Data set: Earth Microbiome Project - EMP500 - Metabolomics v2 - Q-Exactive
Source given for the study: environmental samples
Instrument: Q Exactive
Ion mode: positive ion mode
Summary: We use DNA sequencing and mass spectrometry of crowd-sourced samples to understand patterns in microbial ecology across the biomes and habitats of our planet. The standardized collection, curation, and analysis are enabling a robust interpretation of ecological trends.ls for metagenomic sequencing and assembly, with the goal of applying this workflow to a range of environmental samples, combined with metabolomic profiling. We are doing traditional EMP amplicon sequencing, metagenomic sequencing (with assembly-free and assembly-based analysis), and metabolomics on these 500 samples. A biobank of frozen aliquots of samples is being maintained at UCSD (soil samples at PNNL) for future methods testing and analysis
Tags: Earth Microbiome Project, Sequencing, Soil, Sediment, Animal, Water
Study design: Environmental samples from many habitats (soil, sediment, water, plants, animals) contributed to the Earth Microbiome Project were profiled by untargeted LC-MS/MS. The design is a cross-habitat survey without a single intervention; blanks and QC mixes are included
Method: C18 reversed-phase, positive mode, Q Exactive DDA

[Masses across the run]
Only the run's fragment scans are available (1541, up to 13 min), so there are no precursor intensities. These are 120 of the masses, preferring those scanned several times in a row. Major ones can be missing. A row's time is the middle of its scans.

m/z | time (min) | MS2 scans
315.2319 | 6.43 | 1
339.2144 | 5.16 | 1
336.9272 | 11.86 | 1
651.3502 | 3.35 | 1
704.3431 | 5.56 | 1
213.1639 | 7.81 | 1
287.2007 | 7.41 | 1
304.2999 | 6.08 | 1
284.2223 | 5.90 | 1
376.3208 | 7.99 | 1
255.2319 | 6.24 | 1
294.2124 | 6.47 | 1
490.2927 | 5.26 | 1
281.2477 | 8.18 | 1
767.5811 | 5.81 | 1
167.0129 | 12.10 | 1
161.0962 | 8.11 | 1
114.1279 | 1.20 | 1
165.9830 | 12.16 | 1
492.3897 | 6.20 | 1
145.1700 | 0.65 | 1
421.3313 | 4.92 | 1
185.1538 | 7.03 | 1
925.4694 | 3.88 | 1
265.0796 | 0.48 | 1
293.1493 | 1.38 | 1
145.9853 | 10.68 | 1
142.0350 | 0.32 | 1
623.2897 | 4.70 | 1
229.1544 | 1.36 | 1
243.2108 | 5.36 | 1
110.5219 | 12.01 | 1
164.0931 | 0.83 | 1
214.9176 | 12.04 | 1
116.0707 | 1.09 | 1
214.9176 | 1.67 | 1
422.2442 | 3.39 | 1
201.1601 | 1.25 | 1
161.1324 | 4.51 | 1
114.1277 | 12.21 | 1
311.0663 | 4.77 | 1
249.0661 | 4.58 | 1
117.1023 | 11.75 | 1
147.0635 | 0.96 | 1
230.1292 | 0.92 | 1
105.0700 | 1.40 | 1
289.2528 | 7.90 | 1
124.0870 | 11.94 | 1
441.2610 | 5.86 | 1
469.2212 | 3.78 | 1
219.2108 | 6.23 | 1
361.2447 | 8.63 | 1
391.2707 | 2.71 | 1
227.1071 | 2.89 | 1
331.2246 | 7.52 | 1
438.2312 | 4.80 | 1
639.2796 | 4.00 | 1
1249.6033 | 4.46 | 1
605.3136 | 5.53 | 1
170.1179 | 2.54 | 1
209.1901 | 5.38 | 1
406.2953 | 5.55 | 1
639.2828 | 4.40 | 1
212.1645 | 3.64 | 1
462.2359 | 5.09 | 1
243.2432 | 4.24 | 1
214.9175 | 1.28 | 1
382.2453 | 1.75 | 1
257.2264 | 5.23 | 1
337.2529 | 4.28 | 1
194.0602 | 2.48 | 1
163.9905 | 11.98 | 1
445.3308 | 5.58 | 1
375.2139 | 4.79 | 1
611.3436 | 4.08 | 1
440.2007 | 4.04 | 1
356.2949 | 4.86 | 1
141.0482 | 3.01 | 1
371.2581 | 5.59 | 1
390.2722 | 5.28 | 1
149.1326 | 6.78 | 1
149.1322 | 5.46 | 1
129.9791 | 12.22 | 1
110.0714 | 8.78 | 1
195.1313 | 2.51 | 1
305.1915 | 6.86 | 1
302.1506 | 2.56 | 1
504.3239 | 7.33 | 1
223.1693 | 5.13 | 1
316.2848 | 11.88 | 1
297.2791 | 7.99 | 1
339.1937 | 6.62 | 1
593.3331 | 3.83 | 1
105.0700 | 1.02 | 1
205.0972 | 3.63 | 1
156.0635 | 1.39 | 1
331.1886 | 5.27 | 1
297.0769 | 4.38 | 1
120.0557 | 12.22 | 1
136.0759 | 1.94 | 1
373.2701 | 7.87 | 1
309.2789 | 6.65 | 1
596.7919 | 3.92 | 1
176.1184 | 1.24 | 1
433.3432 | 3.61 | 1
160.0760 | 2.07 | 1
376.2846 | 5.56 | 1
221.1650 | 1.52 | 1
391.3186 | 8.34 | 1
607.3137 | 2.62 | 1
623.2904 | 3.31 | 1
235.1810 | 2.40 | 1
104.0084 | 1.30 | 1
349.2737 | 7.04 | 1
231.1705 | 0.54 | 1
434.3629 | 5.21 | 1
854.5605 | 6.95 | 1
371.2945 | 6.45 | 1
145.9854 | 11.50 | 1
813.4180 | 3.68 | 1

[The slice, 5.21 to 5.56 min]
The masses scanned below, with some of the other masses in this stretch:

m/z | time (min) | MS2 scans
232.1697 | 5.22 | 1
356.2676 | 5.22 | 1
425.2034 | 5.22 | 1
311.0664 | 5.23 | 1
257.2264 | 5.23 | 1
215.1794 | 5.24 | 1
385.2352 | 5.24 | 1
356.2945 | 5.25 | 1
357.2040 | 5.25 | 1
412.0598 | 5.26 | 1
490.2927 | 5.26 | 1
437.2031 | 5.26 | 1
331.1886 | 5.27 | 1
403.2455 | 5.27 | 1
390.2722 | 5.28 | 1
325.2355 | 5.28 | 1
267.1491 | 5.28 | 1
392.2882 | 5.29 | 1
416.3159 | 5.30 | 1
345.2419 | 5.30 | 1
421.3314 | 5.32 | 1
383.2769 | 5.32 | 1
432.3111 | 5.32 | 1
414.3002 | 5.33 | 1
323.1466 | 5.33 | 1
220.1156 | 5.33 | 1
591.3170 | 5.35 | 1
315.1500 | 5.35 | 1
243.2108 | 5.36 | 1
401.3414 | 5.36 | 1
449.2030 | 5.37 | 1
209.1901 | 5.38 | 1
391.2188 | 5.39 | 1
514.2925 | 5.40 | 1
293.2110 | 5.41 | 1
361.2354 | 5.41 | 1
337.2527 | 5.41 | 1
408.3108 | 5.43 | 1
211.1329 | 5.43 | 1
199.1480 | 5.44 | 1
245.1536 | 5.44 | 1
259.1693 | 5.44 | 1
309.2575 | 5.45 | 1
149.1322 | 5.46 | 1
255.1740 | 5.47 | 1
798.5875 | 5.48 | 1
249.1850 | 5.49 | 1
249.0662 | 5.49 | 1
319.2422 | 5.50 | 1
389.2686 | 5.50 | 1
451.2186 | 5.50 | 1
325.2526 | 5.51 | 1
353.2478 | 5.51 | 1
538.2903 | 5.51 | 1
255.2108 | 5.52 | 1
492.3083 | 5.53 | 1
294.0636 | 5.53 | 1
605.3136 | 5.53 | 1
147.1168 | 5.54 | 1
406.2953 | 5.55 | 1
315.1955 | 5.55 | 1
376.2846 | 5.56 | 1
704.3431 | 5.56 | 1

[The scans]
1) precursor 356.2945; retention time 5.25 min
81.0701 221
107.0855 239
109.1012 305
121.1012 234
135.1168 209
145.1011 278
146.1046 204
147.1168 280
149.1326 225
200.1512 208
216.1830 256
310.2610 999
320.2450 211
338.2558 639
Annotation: Tentative composition C24H38NO+. Estimated probability 0.68.
Fragment ions:
149.1326 C11H17+
147.1168 C11H15+
145.1011 C11H13+
135.1168 C10H15+
121.1012 C9H13+
109.1012 C8H13+
107.0855 C8H11+
81.0701 C6H9+
Ranked candidates:
CC(CCC(N)=O)C1CCC2C3CCC4CC(O)CCC4(C)C3CC(O)C12C as [M+H-2H2O]+: 0.39
CC(CCC(N)=O)C1CCC2C3CC=C4CC(O)CCC4(C)C3CCC12C as [M+H-H2O]+: 0.03
none of these: 0.58

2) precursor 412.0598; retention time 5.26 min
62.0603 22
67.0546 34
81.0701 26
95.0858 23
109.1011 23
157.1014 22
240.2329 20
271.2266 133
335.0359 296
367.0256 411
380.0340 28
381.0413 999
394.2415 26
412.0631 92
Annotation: Tentative formulas, best first: C19H14N3O6S+ 0.75. If right, neutral C19H13N3O6S, [M+H]+.

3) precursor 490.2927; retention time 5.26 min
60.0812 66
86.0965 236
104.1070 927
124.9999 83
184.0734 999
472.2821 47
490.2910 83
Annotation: lysophosphatidylcholine; LPC 16:3; C24H44NO7P; [M+H]+.
Fragment ions:
490.2910 precursor
472.2821 C24H43NO6P+ (H2O lost)
184.0734 C5H15NO4P+
124.9999 C2H6O4P+
104.1070 C5H14NO+
86.0965 C5H12N+
60.0812 C3H10N+

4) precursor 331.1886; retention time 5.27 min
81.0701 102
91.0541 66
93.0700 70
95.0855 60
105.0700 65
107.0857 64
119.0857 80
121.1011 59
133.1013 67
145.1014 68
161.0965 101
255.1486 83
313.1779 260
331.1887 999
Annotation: Composition C18H28NaO4+; not identified further. Another ion of the same compound would help confirm this. Estimated probability 0.90.
Fragment ions:
331.1887 precursor
313.1779 C18H26NaO3+ (H2O lost)
161.0965 C11H13O+ (C7H15NaO3 lost)
145.1014 C11H13+ (C7H15NaO4 lost)
133.1013 C10H13+ (C8H15NaO4 lost)
121.1011 C9H13+
119.0857 C9H11+
107.0857 C8H11+
105.0700 C8H9+
95.0855 C7H11+
93.0700 C7H9+
91.0541 C7H7+
81.0701 C6H9+

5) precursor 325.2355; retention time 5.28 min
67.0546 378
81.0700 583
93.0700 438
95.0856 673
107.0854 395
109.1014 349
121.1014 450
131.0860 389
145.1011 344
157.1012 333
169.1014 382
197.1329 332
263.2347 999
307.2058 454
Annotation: Fragments with one fitting formula: 121.1014 C9H13+, 109.1014 C8H13+, 107.0854 C8H11+, 95.0856 C7H11+, 93.0700 C7H9+, 81.0700 C6H9+, 67.0546 C5H7+.

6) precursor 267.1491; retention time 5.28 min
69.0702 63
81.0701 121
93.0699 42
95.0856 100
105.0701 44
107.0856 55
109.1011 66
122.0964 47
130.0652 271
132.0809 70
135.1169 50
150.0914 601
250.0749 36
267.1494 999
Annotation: Composition C17H19N2O+; not identified further. Estimated probability 0.92.
Fragment ions:
267.1494 precursor
150.0914 C9H12NO+ (C8H7N lost)
135.1169 C10H15+ (C7H4N2O lost)
132.0809 C9H10N+ (C8H9NO lost)
130.0652 C9H8N+ (C8H11NO lost)
122.0964 C8H12N+ (C9H7NO lost)
109.1011 C8H13+ (C9H6N2O lost)
107.0856 C8H11+ (C9H8N2O lost)
105.0701 C8H9+ (C9H10N2O lost)
95.0856 C7H11+ (C10H8N2O lost)
93.0699 C7H9+ (C10H10N2O lost)
81.0701 C6H9+ (C11H10N2O lost)
69.0702 C5H9+ (C12H10N2O lost)

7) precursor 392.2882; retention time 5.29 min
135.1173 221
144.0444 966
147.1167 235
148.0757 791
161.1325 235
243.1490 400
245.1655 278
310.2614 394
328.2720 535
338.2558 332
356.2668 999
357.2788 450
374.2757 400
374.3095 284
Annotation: Ion C20H39N3NaO3+, likely [M+Na]+ of C20H39N3O3; structure open. Another ion of the same compound would help confirm this. Estimated probability 0.71.
Fragment ions:
338.2558 C19H34N2O3+•
328.2720 C19H35N3Na+ (CH2O2 + H2O lost)
161.1325 C12H17+
148.0757 C9H10NO+
147.1167 C11H15+
144.0444 C9H6NO+
135.1173 C10H15+

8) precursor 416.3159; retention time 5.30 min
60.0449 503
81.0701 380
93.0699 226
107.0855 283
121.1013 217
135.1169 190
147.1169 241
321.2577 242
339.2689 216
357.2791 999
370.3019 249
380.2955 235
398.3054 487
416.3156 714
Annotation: Composition C26H42NO3+; not identified further. Estimated probability 0.99. Class: Steroids and steroid derivatives.
Fragment ions:
416.3156 precursor
398.3054 C26H40NO2+ (H2O lost)
380.2955 C26H38NO+ (2 H2O lost)
357.2791 C24H37O2+ (C2H5NO lost)
339.2689 C24H35O+ (C2H7NO2 lost)
321.2577 C24H33+
147.1169 C11H15+
135.1169 C10H15+
121.1013 C9H13+
107.0855 C8H11+
93.0699 C7H9+
81.0701 C6H9+
60.0449 C2H6NO+

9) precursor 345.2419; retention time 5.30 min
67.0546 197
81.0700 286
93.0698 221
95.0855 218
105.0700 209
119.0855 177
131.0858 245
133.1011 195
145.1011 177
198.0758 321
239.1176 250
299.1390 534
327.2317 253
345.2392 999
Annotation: Tentative composition C22H33O3+. Estimated probability 0.84.
Fragment ions:
345.2392 precursor
327.2317 C22H31O2+ (H2O lost)
145.1011 C11H13+
133.1011 C10H13+
131.0858 C10H11+
119.0855 C9H11+
105.0700 C8H9+
95.0855 C7H11+
93.0698 C7H9+
81.0700 C6H9+
67.0546 C5H7+

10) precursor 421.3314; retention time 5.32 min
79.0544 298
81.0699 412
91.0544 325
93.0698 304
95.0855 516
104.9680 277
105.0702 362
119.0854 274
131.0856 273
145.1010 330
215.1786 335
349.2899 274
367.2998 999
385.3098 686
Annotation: Composition C26H45O4+; not identified further. Estimated probability 1.00.
Fragment ions:
385.3098 C26H41O2+ (2 H2O lost)
367.2998 C26H39O+ (3 H2O lost)
349.2899 C26H37+
215.1786 C16H23+
145.1010 C11H13+
131.0856 C10H11+
119.0854 C9H11+
105.0702 C8H9+
95.0855 C7H11+
93.0698 C7H9+
91.0544 C7H7+
81.0699 C6H9+
79.0544 C6H7+

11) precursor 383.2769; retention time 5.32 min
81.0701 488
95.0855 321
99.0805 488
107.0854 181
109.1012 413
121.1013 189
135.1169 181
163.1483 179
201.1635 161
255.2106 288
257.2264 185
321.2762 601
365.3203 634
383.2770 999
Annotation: Fragments with one fitting formula: 163.1483 C12H19+, 135.1169 C10H15+, 121.1013 C9H13+, 109.1012 C8H13+, 107.0854 C8H11+, 99.0805 C6H11O+, 95.0855 C7H11+, 81.0701 C6H9+.

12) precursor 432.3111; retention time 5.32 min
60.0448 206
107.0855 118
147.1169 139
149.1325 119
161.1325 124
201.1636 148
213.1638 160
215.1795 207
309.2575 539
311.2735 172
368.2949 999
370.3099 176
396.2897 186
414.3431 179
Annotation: Composition C26H42NO4+; not identified further. Estimated probability 0.99.
Fragment ions:
396.2897 C26H38NO2+ (2 H2O lost)
370.3099 C25H40NO+ (CH2O3 lost)
368.2949 C25H38NO+ (CH2O2 + H2O lost)
311.2735 C23H35+ (C3H7NO4 lost)
309.2575 C23H33+ (C3H9NO4 lost)
215.1795 C16H23+
213.1638 C16H21+
201.1636 C15H21+
161.1325 C12H17+
149.1325 C11H17+
147.1169 C11H15+
107.0855 C8H11+
60.0448 C2H6NO+

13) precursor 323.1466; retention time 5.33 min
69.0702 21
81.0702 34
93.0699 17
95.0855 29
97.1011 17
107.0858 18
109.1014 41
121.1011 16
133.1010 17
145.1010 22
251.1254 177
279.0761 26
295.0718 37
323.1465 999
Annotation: Tentative composition C15H24NaO6+. Estimated probability 0.82.
Fragment ions:
323.1465 precursor
251.1254 C12H20NaO4+ (C3H4O2 lost)
145.1010 C11H13+
133.1010 C10H13+ (C5H11NaO6 lost)
121.1011 C9H13+
109.1014 C8H13+
107.0858 C8H11+
97.1011 C7H13+
95.0855 C7H11+
93.0699 C7H9+
81.0702 C6H9+
69.0702 C5H9+

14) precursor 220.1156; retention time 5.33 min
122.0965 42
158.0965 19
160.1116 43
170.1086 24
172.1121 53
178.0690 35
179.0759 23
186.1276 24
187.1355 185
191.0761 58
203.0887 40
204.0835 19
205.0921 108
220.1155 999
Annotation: Ion C13H18NS+, likely [M+H]+ of C13H17NS; structure open. Estimated probability 0.95.
Fragment ions:
220.1155 precursor
205.0921 C12H15NS+•
204.0835 C12H14NS+ (CH4 lost)
203.0887 C13H15S+ (NH3 lost)
191.0761 C11H13NS+•
187.1355 C13H17N+•
186.1276 C13H16N+ (H2S lost)
179.0759 C10H13NS+•
178.0690 C10H12NS+ (C3H6 lost)
172.1121 C12H14N+ (CH4S lost)
170.1086 C13H14+•
160.1116 C11H14N+ (C2H4S lost)
158.0965 C11H12N+ (C2H6S lost)
122.0965 C8H12N+ (C5H6S lost)

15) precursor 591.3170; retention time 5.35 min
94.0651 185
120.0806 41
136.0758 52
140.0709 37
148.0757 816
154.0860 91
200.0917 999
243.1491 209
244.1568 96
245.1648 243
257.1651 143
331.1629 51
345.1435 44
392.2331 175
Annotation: Ion C33H43N4O6+, likely [M+H]+ of C33H42N4O6; structure open. Estimated probability 0.71.
Fragment ions:
392.2331 C24H30N3O2+ (C9H13NO4 lost)
257.1651 C16H21N2O+
245.1648 C15H21N2O+
243.1491 C15H19N2O+
200.0917 C9H14NO4+
154.0860 C8H12NO2+
148.0757 C9H10NO+
136.0758 C8H10NO+
120.0806 C8H10N+
94.0651 C6H8N+

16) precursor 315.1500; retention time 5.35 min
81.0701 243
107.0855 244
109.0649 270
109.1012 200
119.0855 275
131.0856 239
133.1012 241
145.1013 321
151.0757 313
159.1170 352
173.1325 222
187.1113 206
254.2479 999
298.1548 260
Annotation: Fragments with one fitting formula: 173.1325 C13H17+, 159.1170 C12H15+, 145.1013 C11H13+, 133.1012 C10H13+, 131.0856 C10H11+, 119.0855 C9H11+, 109.1012 C8H13+, 109.0649 C7H9O+, 107.0855 C8H11+, 81.0701 C6H9+.

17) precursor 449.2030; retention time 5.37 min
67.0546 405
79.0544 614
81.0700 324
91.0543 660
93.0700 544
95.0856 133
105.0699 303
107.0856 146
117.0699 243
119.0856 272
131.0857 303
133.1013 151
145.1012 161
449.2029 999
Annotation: Fragments with one fitting formula: 145.1012 C11H13+, 133.1013 C10H13+, 131.0857 C10H11+, 119.0856 C9H11+, 117.0699 C9H9+, 107.0856 C8H11+, 105.0699 C8H9+, 95.0856 C7H11+, 93.0700 C7H9+, 91.0543 C7H7+, 81.0700 C6H9+, 79.0544 C6H7+, 67.0546 C5H7+. Tentative formulas, best first: C20H33O11+ 0.32; C32H30Cl+ 0.11.

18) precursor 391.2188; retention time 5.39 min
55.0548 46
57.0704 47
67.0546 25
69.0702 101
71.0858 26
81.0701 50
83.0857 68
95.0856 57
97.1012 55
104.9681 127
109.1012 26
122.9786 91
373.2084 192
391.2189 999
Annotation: Losses from the precursor: H2O to 373.2084. Fragments with one fitting formula: 109.1012 C8H13+, 97.1012 C7H13+, 95.0856 C7H11+, 83.0857 C6H11+, 81.0701 C6H9+, 71.0858 C5H11+, 69.0702 C5H9+, 67.0546 C5H7+.

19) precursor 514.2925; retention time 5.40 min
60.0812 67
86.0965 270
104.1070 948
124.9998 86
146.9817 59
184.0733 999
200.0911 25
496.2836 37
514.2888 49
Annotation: Likely the lipid LPC 18:5 (C26H44NO7P, [M+H]+). Estimated probability 0.74.
Fragment ions:
514.2888 precursor
184.0733 C5H15NO4P+
124.9998 C2H6O4P+
104.1070 C5H14NO+
86.0965 C5H12N+
60.0812 C3H10N+

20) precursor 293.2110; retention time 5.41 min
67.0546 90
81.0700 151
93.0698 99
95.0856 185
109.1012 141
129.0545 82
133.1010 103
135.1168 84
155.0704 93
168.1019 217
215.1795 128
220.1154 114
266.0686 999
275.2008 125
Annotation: Composition C18H29O3+; not identified further. Much of the strong signal is not assigned to this ion.

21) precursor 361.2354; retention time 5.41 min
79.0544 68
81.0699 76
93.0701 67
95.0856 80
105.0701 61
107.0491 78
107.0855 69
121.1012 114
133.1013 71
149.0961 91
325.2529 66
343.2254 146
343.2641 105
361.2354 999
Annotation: Tentative composition C20H34NaO4+. Estimated probability 0.66.
Fragment ions:
361.2354 precursor
343.2254 C20H32NaO3+ (H2O lost)
149.0961 C10H13O+
133.1013 C10H13+
121.1012 C9H13+
107.0855 C8H11+
107.0491 C7H7O+
105.0701 C8H9+
95.0856 C7H11+
93.0701 C7H9+
81.0699 C6H9+
79.0544 C6H7+

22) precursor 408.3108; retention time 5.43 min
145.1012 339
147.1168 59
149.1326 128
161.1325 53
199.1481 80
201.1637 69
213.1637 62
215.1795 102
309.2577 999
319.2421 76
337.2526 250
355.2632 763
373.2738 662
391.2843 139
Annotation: Formula C24H38O4, ion [M+NH4]+. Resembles 12-Ketolithocholic acid (CC(CCC(=O)O)C1CCC2C3CCC4CC(O)CCC4(C)C3CC(=O)C12C) but not peak for peak; possibly an isomer.
Fragment ions:
391.2843 C24H39O4+ (NH3 lost)
373.2738 C24H37O3+ (H2O + NH3 lost)
355.2632 C24H35O2+ (2 H2O + NH3 lost)
337.2526 C24H33O+
309.2577 C23H33+
215.1795 C16H23+ (C8H19NO4 lost)
213.1637 C16H21+
201.1637 C15H21+
199.1481 C15H19+
161.1325 C12H17+
149.1326 C11H17+
147.1168 C11H15+
145.1012 C11H13+

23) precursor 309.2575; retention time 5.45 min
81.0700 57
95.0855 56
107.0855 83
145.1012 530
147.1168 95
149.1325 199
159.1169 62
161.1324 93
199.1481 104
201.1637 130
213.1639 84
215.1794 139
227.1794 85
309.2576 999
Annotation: Tentative formulas, best first: C23H33+ 0.87. If C23H33+: fragments: 227.1794 C17H23+, 215.1794 C16H23+, 213.1639 C16H21+, 201.1637 C15H21+, 199.1481 C15H19+, 161.1324 C12H17+, 159.1169 C12H15+, 149.1325 C11H17+, 147.1168 C11H15+, 145.1012 C11H13+, 107.0855 C8H11+, 95.0855 C7H11+, 81.0700 C6H9+.

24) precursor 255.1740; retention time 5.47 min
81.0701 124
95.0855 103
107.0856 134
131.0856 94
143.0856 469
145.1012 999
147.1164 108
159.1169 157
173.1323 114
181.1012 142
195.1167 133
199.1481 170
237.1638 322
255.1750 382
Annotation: Tentative composition C18H23O+. Estimated probability 0.50.
Fragment ions:
255.1750 precursor
237.1638 C18H21+ (H2O lost)
199.1481 C15H19+ (C3H4O lost)
195.1167 C15H15+ (C3H8O lost)
181.1012 C14H13+ (C4H10O lost)
173.1323 C13H17+ (C5H6O lost)
159.1169 C12H15+ (C6H8O lost)
147.1164 C11H15+ (C7H8O lost)
145.1012 C11H13+ (C7H10O lost)
143.0856 C11H11+ (C7H12O lost)
131.0856 C10H11+ (C8H12O lost)
107.0856 C8H11+ (C10H12O lost)
95.0855 C7H11+ (C11H12O lost)
81.0701 C6H9+ (C12H14O lost)

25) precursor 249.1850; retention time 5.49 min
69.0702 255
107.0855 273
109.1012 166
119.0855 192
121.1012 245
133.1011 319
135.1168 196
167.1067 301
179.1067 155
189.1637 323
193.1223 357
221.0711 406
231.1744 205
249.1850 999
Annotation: Composition C16H25O2+; not identified further. Estimated probability 1.00.
Fragment ions:
249.1850 precursor
231.1744 C16H23O+ (H2O lost)
193.1223 C12H17O2+ (C4H8 lost)
189.1637 C14H21+ (C2H4O2 lost)
179.1067 C11H15O2+ (C5H10 lost)
167.1067 C10H15O2+ (C6H10 lost)
135.1168 C10H15+ (C6H10O2 lost)
133.1011 C10H13+ (C6H12O2 lost)
121.1012 C9H13+ (C7H12O2 lost)
119.0855 C9H11+ (C7H14O2 lost)
109.1012 C8H13+ (C8H12O2 lost)
107.0855 C8H11+ (C8H14O2 lost)
69.0702 C5H9+ (C11H16O2 lost)

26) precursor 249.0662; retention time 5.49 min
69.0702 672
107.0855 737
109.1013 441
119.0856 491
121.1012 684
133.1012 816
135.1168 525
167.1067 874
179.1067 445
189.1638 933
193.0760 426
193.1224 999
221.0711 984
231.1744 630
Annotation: Tentative composition C15H9N2O2+. Much of the strong signal is not assigned to this ion.

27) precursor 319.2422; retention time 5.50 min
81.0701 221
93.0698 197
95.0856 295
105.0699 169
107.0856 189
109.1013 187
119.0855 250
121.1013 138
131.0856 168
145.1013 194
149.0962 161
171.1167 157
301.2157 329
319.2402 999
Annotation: Fragments with one fitting formula: 171.1167 C13H15+, 145.1013 C11H13+, 131.0856 C10H11+, 121.1013 C9H13+, 119.0855 C9H11+, 109.1013 C8H13+, 107.0856 C8H11+, 105.0699 C8H9+, 95.0856 C7H11+, 93.0698 C7H9+, 81.0701 C6H9+.

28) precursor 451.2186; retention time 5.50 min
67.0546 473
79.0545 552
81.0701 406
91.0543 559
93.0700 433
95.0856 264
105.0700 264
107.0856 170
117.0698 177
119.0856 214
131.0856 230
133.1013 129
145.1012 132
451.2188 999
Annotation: Tentative formulas, best first: C20H35O11+ 0.61; C21H31N4O7+ 0.35. If right, neutral C20H34O11, [M+H]+. If C20H35O11+: assigned ions: 145.1012 C11H13+, 133.1013 C10H13+, 131.0856 C10H11+, 119.0856 C9H11+, 117.0698 C9H9+, 107.0856 C8H11+, 105.0700 C8H9+, 95.0856 C7H11+, 93.0700 C7H9+, 91.0543 C7H7+, 81.0701 C6H9+, 79.0545 C6H7+, 67.0546 C5H7+.

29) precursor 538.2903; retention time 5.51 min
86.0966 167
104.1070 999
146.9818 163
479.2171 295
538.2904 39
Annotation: A weak lead: LPC 18:4, C26H46NO7P, [M+Na]+. Estimated probability 0.59.
Fragment ions:
538.2904 precursor
479.2171 C23H37NaO7P+ (C3H9N lost)
146.9818 C2H5NaO4P+
104.1070 C5H14NO+
86.0966 C5H12N+

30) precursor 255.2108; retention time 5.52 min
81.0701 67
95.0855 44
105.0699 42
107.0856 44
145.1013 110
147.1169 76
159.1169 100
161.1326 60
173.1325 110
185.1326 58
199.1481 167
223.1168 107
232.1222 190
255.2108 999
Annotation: Composition C19H27+; not identified further. Possibly formed in the source. Estimated probability 1.00.
Fragment ions:
255.2108 precursor
199.1481 C15H19+ (C4H8 lost)
185.1326 C14H17+ (C5H10 lost)
173.1325 C13H17+ (C6H10 lost)
161.1326 C12H17+ (C7H10 lost)
159.1169 C12H15+ (C7H12 lost)
147.1169 C11H15+ (C8H12 lost)
145.1013 C11H13+ (C8H14 lost)
107.0856 C8H11+ (C11H16 lost)
105.0699 C8H9+ (C11H18 lost)
95.0855 C7H11+ (C12H16 lost)
81.0701 C6H9+ (C13H18 lost)

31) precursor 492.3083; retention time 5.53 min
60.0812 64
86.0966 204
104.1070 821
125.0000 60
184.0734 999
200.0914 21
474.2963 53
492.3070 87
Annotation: Fragments are those of a lysophosphatidylcholine. Mass fits LPC 16:2, C24H46NO7P, as [M+H]+.
Fragment ions:
492.3070 precursor
184.0734 C5H15NO4P+
125.0000 C2H6O4P+
104.1070 C5H14NO+
86.0966 C5H12N+
60.0812 C3H10N+

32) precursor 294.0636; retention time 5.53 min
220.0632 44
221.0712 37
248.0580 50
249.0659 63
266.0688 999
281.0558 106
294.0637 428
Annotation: Losses from the precursor: CO to 266.0688. Tentative formulas, best first: C13H13ClN3O3+ 0.20.

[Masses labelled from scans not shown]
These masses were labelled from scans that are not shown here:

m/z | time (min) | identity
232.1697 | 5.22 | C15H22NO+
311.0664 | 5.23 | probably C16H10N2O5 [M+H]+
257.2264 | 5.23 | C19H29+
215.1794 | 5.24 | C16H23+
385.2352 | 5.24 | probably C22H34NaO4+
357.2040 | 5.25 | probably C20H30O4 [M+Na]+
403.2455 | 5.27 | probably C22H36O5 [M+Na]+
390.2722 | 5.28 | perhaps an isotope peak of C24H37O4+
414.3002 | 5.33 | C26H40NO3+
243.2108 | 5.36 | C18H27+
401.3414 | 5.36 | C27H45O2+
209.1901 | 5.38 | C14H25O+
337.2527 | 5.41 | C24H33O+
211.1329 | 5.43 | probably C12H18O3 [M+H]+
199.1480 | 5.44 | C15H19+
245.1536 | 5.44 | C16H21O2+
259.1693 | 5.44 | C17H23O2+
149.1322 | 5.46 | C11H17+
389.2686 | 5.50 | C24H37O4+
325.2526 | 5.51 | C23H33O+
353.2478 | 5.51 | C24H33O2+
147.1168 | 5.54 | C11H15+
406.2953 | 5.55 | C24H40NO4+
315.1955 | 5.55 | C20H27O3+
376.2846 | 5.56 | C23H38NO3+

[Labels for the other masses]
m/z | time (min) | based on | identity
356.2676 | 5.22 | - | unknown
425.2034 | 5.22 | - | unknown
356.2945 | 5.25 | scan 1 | tentatively C24H38NO+
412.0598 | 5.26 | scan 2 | unknown
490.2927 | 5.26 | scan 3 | LPC 16:3, C24H44NO7P [M+H]+
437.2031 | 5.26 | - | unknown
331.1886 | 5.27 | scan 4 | probably C18H28NaO4+
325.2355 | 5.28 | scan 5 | unknown
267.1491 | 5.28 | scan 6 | C17H19N2O+
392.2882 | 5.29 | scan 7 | probably C20H39N3O3 [M+Na]+
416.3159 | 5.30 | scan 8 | C26H42NO3+
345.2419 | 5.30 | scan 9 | tentatively C22H33O3+
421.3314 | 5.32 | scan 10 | C26H45O4+
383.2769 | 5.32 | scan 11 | unknown
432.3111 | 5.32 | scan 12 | C26H42NO4+
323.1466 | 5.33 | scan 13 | tentatively C15H24NaO6+
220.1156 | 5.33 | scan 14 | probably C13H17NS [M+H]+
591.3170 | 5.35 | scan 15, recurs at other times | probably C33H42N4O6 [M+H]+ (perhaps background, or a peak's tail)
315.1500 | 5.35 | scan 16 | unknown
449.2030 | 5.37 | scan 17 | unknown
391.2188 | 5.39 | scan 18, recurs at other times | unknown (perhaps background, or a peak's tail)
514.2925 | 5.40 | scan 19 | likely LPC 18:5, C26H44NO7P [M+H]+
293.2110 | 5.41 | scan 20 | probably C18H29O3+ (the spectrum may be mixed)
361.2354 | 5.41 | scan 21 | tentatively C20H34NaO4+
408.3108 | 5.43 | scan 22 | tentatively 12-Ketolithocholic acid or an isomer, C24H38O4 [M+NH4]+
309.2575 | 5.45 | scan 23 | unknown
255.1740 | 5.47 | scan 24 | tentatively C18H23O+
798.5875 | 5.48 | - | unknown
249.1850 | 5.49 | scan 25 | C16H25O2+
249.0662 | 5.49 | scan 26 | tentatively C15H9N2O2+ (the spectrum may be mixed)
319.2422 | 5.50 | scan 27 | unknown
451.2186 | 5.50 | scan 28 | unknown
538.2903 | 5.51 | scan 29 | tentatively LPC 18:4, C26H46NO7P [M+Na]+
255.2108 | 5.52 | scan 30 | C19H27+
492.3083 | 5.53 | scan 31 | LPC 16:2, C24H46NO7P [M+H]+
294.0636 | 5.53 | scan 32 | unknown
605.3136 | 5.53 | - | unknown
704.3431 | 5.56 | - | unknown